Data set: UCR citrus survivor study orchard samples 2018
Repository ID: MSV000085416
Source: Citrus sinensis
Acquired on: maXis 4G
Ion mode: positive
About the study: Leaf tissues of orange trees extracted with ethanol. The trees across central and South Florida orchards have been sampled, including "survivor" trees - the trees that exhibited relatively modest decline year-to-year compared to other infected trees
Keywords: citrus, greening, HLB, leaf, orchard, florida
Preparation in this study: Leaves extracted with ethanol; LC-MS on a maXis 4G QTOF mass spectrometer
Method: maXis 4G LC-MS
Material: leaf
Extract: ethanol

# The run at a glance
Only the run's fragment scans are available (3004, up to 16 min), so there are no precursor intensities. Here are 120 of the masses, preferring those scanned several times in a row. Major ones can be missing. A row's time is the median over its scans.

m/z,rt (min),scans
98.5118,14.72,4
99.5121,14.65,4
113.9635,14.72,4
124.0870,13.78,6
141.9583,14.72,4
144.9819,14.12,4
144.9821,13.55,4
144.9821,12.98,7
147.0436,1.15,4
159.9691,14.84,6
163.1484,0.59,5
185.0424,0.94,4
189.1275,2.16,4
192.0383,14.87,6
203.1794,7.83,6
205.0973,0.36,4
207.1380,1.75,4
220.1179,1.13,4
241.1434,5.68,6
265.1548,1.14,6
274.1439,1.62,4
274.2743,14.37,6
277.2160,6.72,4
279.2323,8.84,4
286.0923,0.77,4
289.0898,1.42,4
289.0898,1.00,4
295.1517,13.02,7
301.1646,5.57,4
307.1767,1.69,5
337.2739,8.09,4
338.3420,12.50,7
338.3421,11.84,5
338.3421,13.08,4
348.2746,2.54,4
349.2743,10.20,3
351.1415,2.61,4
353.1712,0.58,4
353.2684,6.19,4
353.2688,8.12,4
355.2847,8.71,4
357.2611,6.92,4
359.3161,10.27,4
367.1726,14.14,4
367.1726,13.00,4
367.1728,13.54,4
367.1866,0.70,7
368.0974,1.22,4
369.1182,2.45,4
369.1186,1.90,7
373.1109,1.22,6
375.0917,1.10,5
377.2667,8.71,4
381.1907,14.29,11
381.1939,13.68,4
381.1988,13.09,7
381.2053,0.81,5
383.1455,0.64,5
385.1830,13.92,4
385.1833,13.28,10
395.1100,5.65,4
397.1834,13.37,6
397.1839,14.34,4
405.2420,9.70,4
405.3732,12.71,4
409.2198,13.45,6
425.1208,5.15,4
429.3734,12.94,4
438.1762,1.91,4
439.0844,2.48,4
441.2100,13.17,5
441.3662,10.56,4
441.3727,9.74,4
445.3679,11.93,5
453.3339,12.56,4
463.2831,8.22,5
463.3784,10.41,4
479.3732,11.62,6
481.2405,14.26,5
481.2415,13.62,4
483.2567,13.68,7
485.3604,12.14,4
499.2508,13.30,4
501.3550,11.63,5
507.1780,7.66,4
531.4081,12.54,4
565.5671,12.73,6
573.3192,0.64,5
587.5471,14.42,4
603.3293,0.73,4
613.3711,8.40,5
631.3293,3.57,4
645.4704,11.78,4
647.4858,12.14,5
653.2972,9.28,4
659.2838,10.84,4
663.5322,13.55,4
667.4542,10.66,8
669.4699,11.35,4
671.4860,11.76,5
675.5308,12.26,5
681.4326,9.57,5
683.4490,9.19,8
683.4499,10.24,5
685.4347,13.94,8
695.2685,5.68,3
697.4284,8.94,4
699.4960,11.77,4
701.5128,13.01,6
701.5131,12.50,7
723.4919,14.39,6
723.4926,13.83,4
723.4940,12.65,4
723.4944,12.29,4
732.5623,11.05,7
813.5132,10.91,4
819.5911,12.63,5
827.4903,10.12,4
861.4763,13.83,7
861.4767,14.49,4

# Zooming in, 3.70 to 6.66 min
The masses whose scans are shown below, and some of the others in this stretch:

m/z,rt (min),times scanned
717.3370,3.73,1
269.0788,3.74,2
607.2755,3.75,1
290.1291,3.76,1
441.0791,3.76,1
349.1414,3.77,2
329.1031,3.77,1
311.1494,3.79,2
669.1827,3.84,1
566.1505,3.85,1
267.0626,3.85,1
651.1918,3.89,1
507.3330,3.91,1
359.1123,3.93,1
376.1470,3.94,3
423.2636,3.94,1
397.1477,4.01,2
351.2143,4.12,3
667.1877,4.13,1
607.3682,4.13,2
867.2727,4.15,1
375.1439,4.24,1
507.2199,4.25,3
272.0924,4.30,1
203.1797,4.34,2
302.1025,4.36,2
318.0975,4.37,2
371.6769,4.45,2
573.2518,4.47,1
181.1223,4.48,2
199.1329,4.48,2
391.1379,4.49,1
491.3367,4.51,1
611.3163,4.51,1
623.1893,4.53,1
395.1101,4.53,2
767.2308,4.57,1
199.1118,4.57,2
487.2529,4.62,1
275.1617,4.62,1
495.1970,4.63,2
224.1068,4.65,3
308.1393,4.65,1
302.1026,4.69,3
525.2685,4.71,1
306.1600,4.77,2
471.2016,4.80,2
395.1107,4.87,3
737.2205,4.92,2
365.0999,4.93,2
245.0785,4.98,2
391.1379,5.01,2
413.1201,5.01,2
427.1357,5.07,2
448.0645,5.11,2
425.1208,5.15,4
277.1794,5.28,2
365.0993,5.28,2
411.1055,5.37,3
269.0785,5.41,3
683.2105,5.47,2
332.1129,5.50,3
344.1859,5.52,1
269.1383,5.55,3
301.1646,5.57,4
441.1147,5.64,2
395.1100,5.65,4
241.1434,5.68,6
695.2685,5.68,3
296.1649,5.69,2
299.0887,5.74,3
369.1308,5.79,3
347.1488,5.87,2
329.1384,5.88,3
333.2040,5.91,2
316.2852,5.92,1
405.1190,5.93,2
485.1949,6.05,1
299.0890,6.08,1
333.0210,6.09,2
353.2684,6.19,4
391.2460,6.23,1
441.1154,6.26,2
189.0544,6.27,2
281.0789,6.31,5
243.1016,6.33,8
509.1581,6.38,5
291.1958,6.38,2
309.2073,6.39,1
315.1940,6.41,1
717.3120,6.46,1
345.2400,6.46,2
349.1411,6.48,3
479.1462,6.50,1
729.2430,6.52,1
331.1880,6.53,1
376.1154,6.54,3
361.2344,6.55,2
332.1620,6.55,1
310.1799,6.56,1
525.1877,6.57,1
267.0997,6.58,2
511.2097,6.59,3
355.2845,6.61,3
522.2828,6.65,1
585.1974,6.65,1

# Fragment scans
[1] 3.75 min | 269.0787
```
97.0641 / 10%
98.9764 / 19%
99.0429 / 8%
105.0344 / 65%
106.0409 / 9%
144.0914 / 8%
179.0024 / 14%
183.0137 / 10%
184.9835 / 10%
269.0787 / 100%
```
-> Best ion formula, uncertain: C14H14NaO4+. A better scan would help confirm this.

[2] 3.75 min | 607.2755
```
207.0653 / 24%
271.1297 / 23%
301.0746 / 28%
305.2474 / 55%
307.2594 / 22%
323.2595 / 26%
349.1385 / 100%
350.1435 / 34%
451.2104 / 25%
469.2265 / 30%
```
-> The ion is C31H43O12+. A better scan would help confirm this.

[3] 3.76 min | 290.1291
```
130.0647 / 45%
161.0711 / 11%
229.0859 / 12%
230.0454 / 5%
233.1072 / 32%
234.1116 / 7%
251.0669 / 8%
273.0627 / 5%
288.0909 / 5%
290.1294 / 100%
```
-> Ion C18H16N3O+, likely [M+H]+ of C18H15N3O; structure open. A better scan would help confirm this. (p = 0.76).
Possible structures for C18H15N3O [M+H]+ (probability):
0.10 2-(1H-indol-3-ylmethyl)-3-methyl-2,7-naphthyridin-1-one, Cc1cc2ccncc2c(=O)n1Cc1c[nH]c2ccccc12
0.04 2-[2-(1H-indol-3-yl)ethyl]-3H-quinazolin-4-one, O=c1[nH]c(CCc2c[nH]c3ccccc23)nc2ccccc12
0.86 none of these
Annotated peaks:
130.0647 C9H8N+
161.0711 C9H9N2O+
233.1072 C16H13N2+
290.1294 C18H16N3O+ precursor

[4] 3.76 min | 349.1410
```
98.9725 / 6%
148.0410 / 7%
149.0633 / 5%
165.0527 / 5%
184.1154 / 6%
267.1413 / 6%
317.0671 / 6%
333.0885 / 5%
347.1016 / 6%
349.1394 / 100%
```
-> The ion is C20H22NaO4+. This ion alone may not settle the call.

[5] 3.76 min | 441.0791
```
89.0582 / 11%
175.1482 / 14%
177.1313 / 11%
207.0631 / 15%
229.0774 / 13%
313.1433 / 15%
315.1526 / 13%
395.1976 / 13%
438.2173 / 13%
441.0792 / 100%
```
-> Best ion formula, uncertain: C20H18NaO10+. A better scan would help confirm this.

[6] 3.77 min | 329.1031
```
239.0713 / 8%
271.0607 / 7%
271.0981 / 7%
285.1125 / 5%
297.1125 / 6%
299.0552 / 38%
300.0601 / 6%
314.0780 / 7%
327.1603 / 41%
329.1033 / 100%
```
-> Best ion formula, uncertain: C18H17O6+. A better scan would help confirm this.

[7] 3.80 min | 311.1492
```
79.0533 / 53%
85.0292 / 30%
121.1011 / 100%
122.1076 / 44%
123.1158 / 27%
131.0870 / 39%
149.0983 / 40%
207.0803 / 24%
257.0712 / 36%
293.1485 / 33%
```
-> The ion is C16H23O6+. Some main peaks are unassigned, so the spectrum may be mixed.

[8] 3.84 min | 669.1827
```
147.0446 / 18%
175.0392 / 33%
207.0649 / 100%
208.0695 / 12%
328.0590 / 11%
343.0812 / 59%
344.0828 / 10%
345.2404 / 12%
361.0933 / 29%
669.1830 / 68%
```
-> Ion C33H33O15+, likely [M+H]+ of C33H32O15; structure open. (p = 0.80).
Possible structures for C33H32O15 [M+H]+ (probability):
0.04 COc1cc(C=CC(=O)OC2C(c3c(O)c(OC)c(O)c4c(=O)cc(-c5ccc(O)cc5)oc34)OC(CO)C(O)C2O)cc(OC)c1O (in silico)
0.04 COc1cc(C=CC(=O)OCC2OC(c3c(O)c(OC)c(O)c4c(=O)cc(-c5ccc(O)cc5)oc34)C(O)C(O)C2O)cc(OC)c1O (in silico)
0.03 COc1cc(-c2cc(=O)c3c(O)cc(O)c(C4OC(CO)C(O)C(O)C4OC(=O)C=Cc4cc(OC)c(O)c(OC)c4)c3o2)ccc1O (in silico)
0.89 none of these
Annotated peaks:
147.0446 C9H7O2+
175.0392 C10H7O3+
207.0649 C11H11O4+
343.0812 C18H15O7+
669.1830 C33H33O15+ precursor

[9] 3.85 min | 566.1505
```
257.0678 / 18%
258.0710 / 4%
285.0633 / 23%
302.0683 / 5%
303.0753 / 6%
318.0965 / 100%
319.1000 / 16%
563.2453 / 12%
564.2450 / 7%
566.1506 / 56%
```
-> Ion C25H28NO14+, likely [M+H]+ of C25H27NO14; structure open. (p = 0.72).
Annotated peaks:
257.0678 C14H11NO4+•
285.0633 C15H11NO5+•
318.0965 C16H16NO6+
566.1506 C25H28NO14+ precursor

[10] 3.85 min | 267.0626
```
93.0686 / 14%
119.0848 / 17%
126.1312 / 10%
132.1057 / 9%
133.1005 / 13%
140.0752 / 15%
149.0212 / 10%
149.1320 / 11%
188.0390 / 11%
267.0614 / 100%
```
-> Best ion formula, uncertain: C14H12NaO4+.

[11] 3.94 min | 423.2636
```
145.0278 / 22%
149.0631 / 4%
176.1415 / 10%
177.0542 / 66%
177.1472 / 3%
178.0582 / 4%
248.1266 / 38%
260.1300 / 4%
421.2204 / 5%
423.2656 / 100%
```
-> Ion C26H35N2O3+, likely [M+H]+ of C26H34N2O3; structure open. (p = 0.82).
Annotated peaks:
145.0278 C9H5O2+
177.0542 C10H9O3+
423.2656 C26H35N2O3+ precursor

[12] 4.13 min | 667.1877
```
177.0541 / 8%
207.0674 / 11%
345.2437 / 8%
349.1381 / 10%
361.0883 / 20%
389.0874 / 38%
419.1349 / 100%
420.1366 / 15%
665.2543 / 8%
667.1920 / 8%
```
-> Ion C30H35O17+, likely [M+H]+ of C30H34O17; structure open. (p = 0.74). Class: Flavonoids.
Annotated peaks:
177.0541 C10H9O3+
389.0874 C19H17O9+
419.1349 C21H23O9+
667.1920 C30H35O17+ precursor

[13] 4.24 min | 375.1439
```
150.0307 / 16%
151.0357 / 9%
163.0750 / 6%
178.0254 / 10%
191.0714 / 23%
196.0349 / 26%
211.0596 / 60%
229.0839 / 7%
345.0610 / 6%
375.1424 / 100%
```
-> Ion C20H23O7+, likely [M+H]+ of C20H22O7; structure open. A better scan would help confirm this. (p = 0.77).
Possible structures for C20H22O7 [M+H]+ (probability):
0.04 COc1ccc(C=CC(=O)c2c(O)cc(OC)c(OC)c2OC)cc1OC
0.03 5,6,7,3',4'-Pentamethoxyflavanone, COc1ccc(C2CC(=O)c3c(cc(OC)c(OC)c3OC)O2)cc1OC
0.03 COc1ccc(OC)c(C=CC(=O)c2c(OC)cc(OC)c(OC)c2O)c1
0.03 3',4',5,7,8-Pentamethoxyflavanone, COc1ccc(C2CC(=O)c3c(OC)cc(OC)c(OC)c3O2)cc1OC
0.87 none of these
Annotated peaks:
150.0307 C8H6O3+•
163.0750 C10H11O2+
178.0254 C9H6O4+•
211.0596 C10H11O5+
375.1424 C20H23O7+ precursor

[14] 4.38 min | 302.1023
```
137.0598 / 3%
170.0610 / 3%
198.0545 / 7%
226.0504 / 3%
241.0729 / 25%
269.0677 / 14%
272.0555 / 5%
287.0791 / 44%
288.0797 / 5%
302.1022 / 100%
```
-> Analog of 2-hydroxy-1,3-dimethoxy-10-methylacridin-9-one (COc1cc2c(c(OC)c1O)c(=O)c1ccccc1n2C); mass difference +15.9949, +O. Ion C16H16NO5+, neutral C16H15NO5. The scaffold is a hypothesis.
Annotated peaks:
198.0545 C12H8NO2+
226.0504 C13H8NO3+
241.0729 C14H11NO3+•
269.0677 C15H11NO4+•
272.0555 C14H10NO5+
287.0791 C15H13NO5+•
302.1022 C16H16NO5+ precursor

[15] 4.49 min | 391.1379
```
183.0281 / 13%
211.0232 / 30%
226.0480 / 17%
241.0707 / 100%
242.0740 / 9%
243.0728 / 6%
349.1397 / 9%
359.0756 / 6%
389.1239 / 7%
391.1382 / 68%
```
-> Ion C20H23O8+, likely [M+H]+ of C20H22O8; structure open. A better scan would help confirm this. (p = 0.88).
Annotated peaks:
183.0281 C8H7O5+
211.0232 C9H7O6+
241.0707 C11H13O6+
391.1382 C20H23O8+ precursor

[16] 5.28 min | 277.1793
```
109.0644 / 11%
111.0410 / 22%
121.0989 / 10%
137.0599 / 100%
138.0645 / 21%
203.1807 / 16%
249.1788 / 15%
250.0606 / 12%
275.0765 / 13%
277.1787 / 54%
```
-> The ion is C17H25O3+.

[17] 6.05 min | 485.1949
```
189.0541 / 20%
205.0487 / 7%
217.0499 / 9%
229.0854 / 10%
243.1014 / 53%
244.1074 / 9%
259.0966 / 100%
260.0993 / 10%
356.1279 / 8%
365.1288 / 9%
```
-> Best ion formula, uncertain: C30H29O6+. (p = 0.81). Class: Coumarins and derivatives. A better scan would help confirm this.
Annotated peaks:
189.0541 C11H9O3+
205.0487 C11H9O4+
217.0499 C12H9O4+
229.0854 C14H13O3+
243.1014 C15H15O3+
259.0966 C15H15O4+

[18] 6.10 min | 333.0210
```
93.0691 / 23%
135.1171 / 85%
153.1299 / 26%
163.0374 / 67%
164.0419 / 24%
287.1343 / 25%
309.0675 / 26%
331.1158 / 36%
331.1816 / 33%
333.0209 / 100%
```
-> Best ion formula, uncertain: C14H9ClF2N2NaO2+. A better scan would help confirm this. Some main peaks are unassigned, so the spectrum may be mixed.

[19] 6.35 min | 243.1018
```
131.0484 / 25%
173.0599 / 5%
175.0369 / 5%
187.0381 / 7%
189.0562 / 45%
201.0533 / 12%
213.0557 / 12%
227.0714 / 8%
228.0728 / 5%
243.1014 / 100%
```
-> The ion is C15H15O3+. A better scan would help confirm this.

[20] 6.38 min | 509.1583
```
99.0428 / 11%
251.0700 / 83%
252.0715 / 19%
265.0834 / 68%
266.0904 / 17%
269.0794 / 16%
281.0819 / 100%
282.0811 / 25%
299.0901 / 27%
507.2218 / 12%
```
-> Ion C29H26NaO7+, likely [M+Na]+ of C29H26O7; structure open. (p = 0.88).
Annotated peaks:
251.0700 C16H11O3+
265.0834 C15H14NaO3+
266.0904 C15H15NaO3+•
269.0794 C16H13O4+
299.0901 C17H15O5+

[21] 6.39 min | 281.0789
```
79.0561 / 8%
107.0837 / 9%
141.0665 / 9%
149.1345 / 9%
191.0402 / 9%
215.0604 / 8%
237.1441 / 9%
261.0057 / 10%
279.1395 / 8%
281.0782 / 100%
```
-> Best ion formula, uncertain: C15H14NaO4+. A better scan would help confirm this.

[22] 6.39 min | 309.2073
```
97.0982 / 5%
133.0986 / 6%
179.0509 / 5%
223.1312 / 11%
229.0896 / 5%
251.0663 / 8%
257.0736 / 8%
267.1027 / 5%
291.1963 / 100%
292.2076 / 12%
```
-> Best ion formula, uncertain: C18H29O4+. A better scan would help confirm this. (p = 0.77).
Annotated peaks:
291.1963 C18H27O3+

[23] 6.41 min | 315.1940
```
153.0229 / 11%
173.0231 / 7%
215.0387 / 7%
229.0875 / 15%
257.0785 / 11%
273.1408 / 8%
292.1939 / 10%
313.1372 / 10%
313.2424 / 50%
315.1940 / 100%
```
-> Best ion formula, uncertain: C18H28NaO3+. This ion alone may not settle the call.

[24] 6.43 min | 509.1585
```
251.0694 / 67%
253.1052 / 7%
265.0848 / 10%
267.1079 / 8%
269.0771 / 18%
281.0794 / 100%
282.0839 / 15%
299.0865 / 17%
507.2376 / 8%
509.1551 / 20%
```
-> Ion C29H26NaO7+, likely [M+Na]+ of C29H26O7; structure open. A better scan would help confirm this. (p = 0.84).
Annotated peaks:
251.0694 C16H11O3+
265.0848 C17H13O3+
269.0771 C14H14NaO4+
281.0794 C17H13O4+
509.1551 C29H26NaO7+ precursor

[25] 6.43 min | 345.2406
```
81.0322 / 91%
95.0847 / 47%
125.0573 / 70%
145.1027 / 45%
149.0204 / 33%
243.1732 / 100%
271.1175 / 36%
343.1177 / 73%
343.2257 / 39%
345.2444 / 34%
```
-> Best ion formula, uncertain: C20H34NaO3+. A better scan would help confirm this.

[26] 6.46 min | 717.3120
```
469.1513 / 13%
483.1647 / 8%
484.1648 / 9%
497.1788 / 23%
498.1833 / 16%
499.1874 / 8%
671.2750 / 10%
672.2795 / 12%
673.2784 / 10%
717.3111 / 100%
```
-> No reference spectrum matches. Candidate ion formulas, none certain: C39H49N4O5S2+, score 0.09.

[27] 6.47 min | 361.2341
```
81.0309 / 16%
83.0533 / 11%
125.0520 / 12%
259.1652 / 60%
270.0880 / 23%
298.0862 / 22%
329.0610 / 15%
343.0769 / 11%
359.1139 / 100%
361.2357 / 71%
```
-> Best ion formula, uncertain: C20H34NaO4+. A better scan would help confirm this. Some main peaks are unassigned, so the spectrum may be mixed.

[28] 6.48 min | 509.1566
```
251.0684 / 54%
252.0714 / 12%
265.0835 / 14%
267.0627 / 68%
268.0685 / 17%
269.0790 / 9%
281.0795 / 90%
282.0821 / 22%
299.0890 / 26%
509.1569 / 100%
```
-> Best ion formula, uncertain: C29H26NaO7+. (p = 0.74).
Annotated peaks:
251.0684 C14H12NaO3+
265.0835 C15H14NaO3+
267.0627 C14H12NaO4+
269.0790 C14H14NaO4+
281.0795 C17H13O4+
299.0890 C15H16NaO5+
509.1569 C29H26NaO7+ precursor

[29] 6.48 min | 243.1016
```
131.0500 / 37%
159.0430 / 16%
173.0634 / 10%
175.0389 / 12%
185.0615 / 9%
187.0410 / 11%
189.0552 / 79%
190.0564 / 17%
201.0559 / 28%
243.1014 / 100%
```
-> The ion is C15H15O3+. A better scan would help confirm this. (p = 0.97).
Possible structures (probability):
0.13 Meranzin, COc1ccc2ccc(=O)oc2c1CC(O)C(C)(C)O as [M+H-2H2O]+
0.08 Auraptenol, C=C(C)C(O)Cc1c(OC)ccc2ccc(=O)oc12 as [M+H-H2O]+
0.79 none of these
Annotated peaks:
159.0430 C10H7O2+
175.0389 C10H7O3+
189.0552 C11H9O3+
243.1014 C15H15O3+ precursor

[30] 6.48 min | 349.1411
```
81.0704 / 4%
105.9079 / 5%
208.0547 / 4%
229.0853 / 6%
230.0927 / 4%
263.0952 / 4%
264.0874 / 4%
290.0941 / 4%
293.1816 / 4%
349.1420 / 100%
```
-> Best ion formula, uncertain: C20H22NaO4+.

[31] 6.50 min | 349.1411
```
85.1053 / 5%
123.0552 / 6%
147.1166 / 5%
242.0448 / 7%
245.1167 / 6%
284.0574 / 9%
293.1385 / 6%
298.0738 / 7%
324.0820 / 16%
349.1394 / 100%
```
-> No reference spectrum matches. No confident formula. Fragments with one fitting formula: 147.1166 C11H15+, 123.0552 C6H7N2O+.

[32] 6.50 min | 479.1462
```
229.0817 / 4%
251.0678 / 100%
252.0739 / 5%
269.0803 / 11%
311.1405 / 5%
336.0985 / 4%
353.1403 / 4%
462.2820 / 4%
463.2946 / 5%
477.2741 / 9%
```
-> Best ion formula, uncertain: C28H24NaO6+. (p = 0.60). Class: Pyrans.
Annotated peaks:
251.0678 C14H12NaO3+
269.0803 C16H13O4+
311.1405 C21H20NaO+

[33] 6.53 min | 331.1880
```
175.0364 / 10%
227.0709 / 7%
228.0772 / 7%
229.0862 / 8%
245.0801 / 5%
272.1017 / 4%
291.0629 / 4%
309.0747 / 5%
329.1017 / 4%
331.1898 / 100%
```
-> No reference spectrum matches. No confident formula.

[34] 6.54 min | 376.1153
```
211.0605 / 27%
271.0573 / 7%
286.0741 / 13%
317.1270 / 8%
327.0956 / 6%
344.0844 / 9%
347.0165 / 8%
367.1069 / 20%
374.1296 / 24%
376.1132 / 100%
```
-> Best ion formula, uncertain: C20H19NNaO5+.

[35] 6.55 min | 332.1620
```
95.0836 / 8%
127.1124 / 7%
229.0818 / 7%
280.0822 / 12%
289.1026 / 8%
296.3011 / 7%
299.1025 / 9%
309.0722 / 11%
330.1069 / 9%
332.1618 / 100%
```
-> The ion is C20H23NNaO2+. This ion alone may not settle the call.

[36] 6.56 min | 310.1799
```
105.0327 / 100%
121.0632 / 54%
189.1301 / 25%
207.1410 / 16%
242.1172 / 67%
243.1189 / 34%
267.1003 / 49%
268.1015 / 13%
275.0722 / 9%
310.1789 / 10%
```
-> The ion is C20H24NO2+. A better scan would help confirm this.

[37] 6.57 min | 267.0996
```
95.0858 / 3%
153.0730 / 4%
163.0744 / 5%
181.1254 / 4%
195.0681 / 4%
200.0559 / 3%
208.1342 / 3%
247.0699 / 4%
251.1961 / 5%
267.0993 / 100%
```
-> The ion is C15H16NaO3+. This ion alone may not settle the call.

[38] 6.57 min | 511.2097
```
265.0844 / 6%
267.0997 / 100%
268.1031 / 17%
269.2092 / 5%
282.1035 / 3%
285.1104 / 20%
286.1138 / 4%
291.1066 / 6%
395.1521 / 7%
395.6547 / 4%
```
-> Best ion formula, uncertain: C30H32NaO6+. (p = 0.67).
Annotated peaks:
265.0844 C15H14NaO3+
267.0997 C15H16NaO3+
285.1104 C15H18NaO4+

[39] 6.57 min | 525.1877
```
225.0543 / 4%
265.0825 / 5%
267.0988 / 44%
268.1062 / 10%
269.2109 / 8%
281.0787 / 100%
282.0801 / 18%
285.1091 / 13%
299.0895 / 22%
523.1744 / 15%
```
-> Ion C30H30NaO7+, likely [M+Na]+ of C30H30O7; structure open. (p = 0.83).
Annotated peaks:
265.0825 C15H14NaO3+
267.0988 C15H16NaO3+
281.0787 C15H14NaO4+
285.1091 C15H18NaO4+
299.0895 C15H16NaO5+

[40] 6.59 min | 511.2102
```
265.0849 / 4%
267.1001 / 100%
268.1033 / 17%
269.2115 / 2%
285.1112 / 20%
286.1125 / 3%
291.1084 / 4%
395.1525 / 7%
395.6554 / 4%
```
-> Best ion formula, uncertain: C30H32NaO6+.

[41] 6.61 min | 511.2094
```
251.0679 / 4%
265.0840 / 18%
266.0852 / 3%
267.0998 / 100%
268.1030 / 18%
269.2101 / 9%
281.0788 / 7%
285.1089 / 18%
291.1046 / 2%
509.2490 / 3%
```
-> Best ion formula, uncertain: C30H32NaO6+. (p = 0.67).
Annotated peaks:
251.0679 C14H12NaO3+
265.0840 C15H14NaO3+
267.0998 C15H16NaO3+
281.0788 C15H14NaO4+
285.1089 C15H18NaO4+

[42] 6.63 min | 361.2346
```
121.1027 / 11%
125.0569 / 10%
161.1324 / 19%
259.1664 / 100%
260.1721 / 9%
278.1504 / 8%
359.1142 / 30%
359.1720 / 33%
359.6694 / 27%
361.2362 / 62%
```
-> Ion C20H34NaO4+, likely [M+Na]+ of C20H34O4; structure open. A better scan would help confirm this. (p = 0.73).
Annotated peaks:
125.0569 C5H10NaO2+
161.1324 C12H17+
259.1664 C15H24NaO2+
361.2362 C20H34NaO4+ precursor

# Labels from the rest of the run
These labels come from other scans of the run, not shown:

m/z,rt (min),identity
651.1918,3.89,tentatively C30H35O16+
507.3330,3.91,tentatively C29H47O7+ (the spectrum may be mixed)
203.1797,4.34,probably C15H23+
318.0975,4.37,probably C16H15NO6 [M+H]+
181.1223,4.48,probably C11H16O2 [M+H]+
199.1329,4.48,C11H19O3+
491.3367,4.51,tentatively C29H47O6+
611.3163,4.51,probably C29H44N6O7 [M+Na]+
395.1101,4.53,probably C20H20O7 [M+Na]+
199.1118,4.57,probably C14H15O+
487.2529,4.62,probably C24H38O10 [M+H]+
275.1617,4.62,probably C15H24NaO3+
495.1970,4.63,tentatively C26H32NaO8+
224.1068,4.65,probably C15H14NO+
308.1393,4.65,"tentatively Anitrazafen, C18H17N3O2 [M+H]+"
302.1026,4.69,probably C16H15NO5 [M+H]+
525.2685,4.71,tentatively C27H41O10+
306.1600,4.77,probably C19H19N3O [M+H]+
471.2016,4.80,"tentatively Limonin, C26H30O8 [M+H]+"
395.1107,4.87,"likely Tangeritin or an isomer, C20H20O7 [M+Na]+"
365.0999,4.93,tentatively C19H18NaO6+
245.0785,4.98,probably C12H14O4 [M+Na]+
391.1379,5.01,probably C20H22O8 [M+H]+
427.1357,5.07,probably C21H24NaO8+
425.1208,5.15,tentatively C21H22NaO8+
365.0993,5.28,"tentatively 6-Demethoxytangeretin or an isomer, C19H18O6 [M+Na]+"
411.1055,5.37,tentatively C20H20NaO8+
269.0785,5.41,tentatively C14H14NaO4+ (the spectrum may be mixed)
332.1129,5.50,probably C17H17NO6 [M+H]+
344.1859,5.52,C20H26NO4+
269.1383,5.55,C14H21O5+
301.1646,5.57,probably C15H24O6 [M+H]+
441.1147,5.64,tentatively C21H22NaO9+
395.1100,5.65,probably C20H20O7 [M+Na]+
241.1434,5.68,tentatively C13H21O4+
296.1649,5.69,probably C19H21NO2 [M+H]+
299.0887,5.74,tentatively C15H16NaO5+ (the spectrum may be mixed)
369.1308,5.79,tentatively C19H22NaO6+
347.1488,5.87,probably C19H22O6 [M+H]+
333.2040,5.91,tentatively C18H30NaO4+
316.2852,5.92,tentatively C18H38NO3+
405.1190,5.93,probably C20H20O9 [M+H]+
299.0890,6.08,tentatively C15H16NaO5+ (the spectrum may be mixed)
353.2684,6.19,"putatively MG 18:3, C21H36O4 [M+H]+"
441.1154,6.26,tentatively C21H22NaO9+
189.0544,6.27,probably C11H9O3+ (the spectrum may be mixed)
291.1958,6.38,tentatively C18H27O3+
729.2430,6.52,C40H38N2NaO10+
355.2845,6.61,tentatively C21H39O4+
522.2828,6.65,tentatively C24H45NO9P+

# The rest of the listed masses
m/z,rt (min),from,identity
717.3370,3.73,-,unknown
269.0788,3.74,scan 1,tentatively C14H14NaO4+
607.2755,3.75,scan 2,probably C31H43O12+
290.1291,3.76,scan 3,probably C18H15N3O [M+H]+
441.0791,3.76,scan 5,tentatively C20H18NaO10+
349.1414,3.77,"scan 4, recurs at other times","probably C20H22NaO4+ (perhaps background, or a peak's tail)"
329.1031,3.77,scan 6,tentatively C18H17O6+
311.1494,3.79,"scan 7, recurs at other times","probably C16H23O6+ (the spectrum may be mixed) (perhaps background, or a peak's tail)"
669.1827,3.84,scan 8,probably C33H32O15 [M+H]+
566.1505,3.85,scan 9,probably C25H27NO14 [M+H]+
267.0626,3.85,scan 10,tentatively C14H12NaO4+
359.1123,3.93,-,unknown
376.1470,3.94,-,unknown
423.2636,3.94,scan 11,probably C26H34N2O3 [M+H]+
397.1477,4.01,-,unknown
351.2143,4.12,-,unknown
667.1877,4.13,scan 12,probably C30H34O17 [M+H]+
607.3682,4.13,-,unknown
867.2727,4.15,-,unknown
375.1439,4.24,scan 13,probably C20H22O7 [M+H]+
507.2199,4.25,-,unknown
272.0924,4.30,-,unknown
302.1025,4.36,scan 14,C16H16NO5+
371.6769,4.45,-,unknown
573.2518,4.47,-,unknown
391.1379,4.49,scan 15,probably C20H22O8 [M+H]+
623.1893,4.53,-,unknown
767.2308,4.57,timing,probably [2M+Na]+ of the molecule that gives 395.1101 (C20H20O7)
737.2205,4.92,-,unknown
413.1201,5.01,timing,probably [M+Na]+ of the molecule that gives 391.1379 (C20H22O8)
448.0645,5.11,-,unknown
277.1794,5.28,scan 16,probably C17H25O3+
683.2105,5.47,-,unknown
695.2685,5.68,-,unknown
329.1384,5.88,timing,probably [M+H-H2O]+ of the molecule that gives 347.1488 (C19H22O6)
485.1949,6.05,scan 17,tentatively C30H29O6+
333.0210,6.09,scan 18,tentatively C14H9ClF2N2NaO2+ (the spectrum may be mixed)
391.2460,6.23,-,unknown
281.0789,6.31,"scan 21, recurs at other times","tentatively C15H14NaO4+ (perhaps background, or a peak's tail)"
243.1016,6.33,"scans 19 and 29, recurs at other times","probably C15H15O3+ (perhaps background, or a peak's tail)"
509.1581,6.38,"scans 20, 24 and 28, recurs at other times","probably C29H26O7 [M+Na]+ (perhaps background, or a peak's tail)"
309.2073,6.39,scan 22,tentatively C18H29O4+
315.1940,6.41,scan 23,tentatively C18H28NaO3+
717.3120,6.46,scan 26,unknown
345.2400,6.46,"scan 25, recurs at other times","tentatively C20H34NaO3+ (perhaps background, or a peak's tail)"
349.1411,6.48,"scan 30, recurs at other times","tentatively C20H22NaO4+ (perhaps background, or a peak's tail)"
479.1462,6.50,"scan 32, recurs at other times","tentatively C28H24NaO6+ (perhaps background, or a peak's tail)"
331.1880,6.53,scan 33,unknown
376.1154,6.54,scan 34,tentatively C20H19NNaO5+
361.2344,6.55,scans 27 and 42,probably C20H34O4 [M+Na]+
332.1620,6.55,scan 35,probably C20H23NNaO2+
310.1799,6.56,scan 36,probably C20H24NO2+
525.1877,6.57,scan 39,probably C30H30O7 [M+Na]+
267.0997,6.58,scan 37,probably C15H16NaO3+
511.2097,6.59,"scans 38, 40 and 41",tentatively C30H32NaO6+
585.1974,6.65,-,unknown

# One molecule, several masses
- At 4.53 min, 2 masses probably come from one molecule, C20H20O7: 395.1101 [M+Na]+ and 767.2308 [2M+Na]+.
- At 5.01 min, 2 masses probably come from one molecule, C20H22O8: 391.1379 [M+H]+ and 413.1201 [M+Na]+.
- At 5.87 min, 2 masses probably come from one molecule, C19H22O6: 347.1488 [M+H]+ and 329.1384 [M+H-H2O]+.